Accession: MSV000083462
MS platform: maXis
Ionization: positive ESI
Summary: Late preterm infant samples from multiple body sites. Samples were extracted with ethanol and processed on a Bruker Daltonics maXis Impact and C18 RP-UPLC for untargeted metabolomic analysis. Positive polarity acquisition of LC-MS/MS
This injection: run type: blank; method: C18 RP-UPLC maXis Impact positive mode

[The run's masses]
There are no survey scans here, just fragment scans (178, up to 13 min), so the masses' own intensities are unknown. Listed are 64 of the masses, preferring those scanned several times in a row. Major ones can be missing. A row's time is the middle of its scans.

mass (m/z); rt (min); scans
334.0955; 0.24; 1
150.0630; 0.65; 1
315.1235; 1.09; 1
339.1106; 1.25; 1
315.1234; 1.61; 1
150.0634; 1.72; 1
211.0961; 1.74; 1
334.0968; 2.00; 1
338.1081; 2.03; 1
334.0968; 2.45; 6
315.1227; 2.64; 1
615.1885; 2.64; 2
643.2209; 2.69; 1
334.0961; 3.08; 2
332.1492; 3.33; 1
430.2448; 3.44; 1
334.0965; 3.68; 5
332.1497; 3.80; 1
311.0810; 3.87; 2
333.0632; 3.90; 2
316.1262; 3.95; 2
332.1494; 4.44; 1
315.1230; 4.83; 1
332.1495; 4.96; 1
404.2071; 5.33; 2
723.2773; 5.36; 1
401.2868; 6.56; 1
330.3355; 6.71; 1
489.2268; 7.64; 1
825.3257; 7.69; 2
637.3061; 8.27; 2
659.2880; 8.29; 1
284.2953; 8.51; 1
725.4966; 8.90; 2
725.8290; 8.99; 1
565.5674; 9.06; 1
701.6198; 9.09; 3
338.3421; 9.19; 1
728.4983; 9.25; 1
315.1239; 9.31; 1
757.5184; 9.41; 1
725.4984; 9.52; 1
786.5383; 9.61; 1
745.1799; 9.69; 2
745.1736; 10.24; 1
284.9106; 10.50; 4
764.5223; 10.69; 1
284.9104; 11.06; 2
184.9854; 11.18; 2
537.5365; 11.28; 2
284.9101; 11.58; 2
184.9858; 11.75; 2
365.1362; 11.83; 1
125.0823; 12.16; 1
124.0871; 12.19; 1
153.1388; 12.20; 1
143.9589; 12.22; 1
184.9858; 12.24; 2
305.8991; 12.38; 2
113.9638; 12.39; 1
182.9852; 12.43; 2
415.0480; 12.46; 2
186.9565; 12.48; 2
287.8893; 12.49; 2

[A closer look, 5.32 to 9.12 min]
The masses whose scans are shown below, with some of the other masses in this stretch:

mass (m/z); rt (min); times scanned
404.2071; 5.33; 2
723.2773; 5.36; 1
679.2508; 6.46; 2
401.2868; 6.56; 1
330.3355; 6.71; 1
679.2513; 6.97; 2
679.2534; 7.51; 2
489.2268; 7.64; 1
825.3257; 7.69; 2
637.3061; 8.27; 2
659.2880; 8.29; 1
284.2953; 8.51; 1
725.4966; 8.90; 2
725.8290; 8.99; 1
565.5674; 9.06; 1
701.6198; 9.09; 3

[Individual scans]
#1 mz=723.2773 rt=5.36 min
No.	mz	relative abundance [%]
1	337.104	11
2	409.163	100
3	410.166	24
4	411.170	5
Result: Candidate ion formulas, none certain: C42H43O11+ 0.14. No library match.

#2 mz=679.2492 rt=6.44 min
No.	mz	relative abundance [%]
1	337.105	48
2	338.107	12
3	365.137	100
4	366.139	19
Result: Ion C38H40NaO10+, likely [2M+Na]+ of C19H20O5; structure open. Another ion of the same compound would help confirm this. Estimated probability 0.72.

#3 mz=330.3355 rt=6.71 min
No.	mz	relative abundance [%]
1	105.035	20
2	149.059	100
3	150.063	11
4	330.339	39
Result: Ion formula C20H44NO2+; adduct and structure open.

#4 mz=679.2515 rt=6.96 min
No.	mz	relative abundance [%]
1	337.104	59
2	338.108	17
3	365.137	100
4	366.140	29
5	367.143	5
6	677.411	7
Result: Candidate ion formulas, none certain: C40H39O10+ 0.14. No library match.

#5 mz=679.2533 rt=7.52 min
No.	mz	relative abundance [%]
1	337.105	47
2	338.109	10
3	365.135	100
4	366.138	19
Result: Candidate ion formulas, none certain: C33H43O15+ 0.09. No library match.

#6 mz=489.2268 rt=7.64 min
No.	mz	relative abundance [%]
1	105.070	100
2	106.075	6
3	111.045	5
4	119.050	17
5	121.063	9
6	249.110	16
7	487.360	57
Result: Ion formula probably C30H33O6+. Another ion of the same compound would help confirm this. Estimated probability 0.71.
Annotated peaks: 105.070 C8H9+ | 111.045 C6H7O2+ | 119.050 C8H7O+ | 249.110 C14H17O4+

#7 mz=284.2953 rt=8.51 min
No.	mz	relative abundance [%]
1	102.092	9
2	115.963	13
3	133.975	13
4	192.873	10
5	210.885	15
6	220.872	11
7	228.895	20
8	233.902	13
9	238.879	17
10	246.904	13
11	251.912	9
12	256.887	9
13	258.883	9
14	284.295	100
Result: Ion formula probably C18H38NO+. Some main peaks are unassigned, so the spectrum may be mixed.

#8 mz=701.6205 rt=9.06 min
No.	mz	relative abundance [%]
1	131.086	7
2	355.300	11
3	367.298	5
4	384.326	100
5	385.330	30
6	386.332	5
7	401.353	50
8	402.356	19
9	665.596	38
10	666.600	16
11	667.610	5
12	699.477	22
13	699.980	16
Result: Ion formula probably C44H81N2O4+. Estimated probability 0.67. Likely class: Fatty Acyls.
Chance of each structure for C44H80N2O4 [M+H]+: CCCCCCC(O)CCCCCCCCCCC(=O)NCc1cccc(CNC(=O)CCCCCCCCCCC(O)CCCCCC)c1 28% | CCCCCCC(O)CCCCCCCCCCC(=O)NCc1ccc(CNC(=O)CCCCCCCCCCC(O)CCCCCC)cc1 17% | CCCCCCCC(O)CCCCCCCCCC(=O)NCc1cccc(CNC(=O)CCCCCCCCCC(O)CCCCCCC)c1 3% | something else 52%
Annotated peaks: 131.086 C10H11+ | 384.326 C26H42NO+ | 401.353 C26H45N2O+ | 665.596 C44H77N2O2+ loss of 2 H2O

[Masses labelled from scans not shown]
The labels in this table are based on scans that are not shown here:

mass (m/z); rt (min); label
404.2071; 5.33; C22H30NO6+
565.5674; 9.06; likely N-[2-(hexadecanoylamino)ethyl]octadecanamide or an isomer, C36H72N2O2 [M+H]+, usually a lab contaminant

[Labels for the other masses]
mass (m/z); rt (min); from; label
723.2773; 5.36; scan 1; not assigned
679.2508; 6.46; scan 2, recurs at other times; probably C19H20O5 [2M+Na]+ (perhaps background, or a peak's tail)
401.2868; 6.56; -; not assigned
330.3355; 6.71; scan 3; probably C20H44NO2+
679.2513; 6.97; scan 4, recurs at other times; not assigned (perhaps background, or a peak's tail)
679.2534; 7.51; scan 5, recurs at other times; not assigned (perhaps background, or a peak's tail)
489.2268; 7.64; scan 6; tentatively C30H33O6+
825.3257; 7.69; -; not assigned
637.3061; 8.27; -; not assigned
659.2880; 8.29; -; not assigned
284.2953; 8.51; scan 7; tentatively C18H38NO+ (the spectrum may be mixed)
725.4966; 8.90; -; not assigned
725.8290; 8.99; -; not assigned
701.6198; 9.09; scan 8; tentatively C44H81N2O4+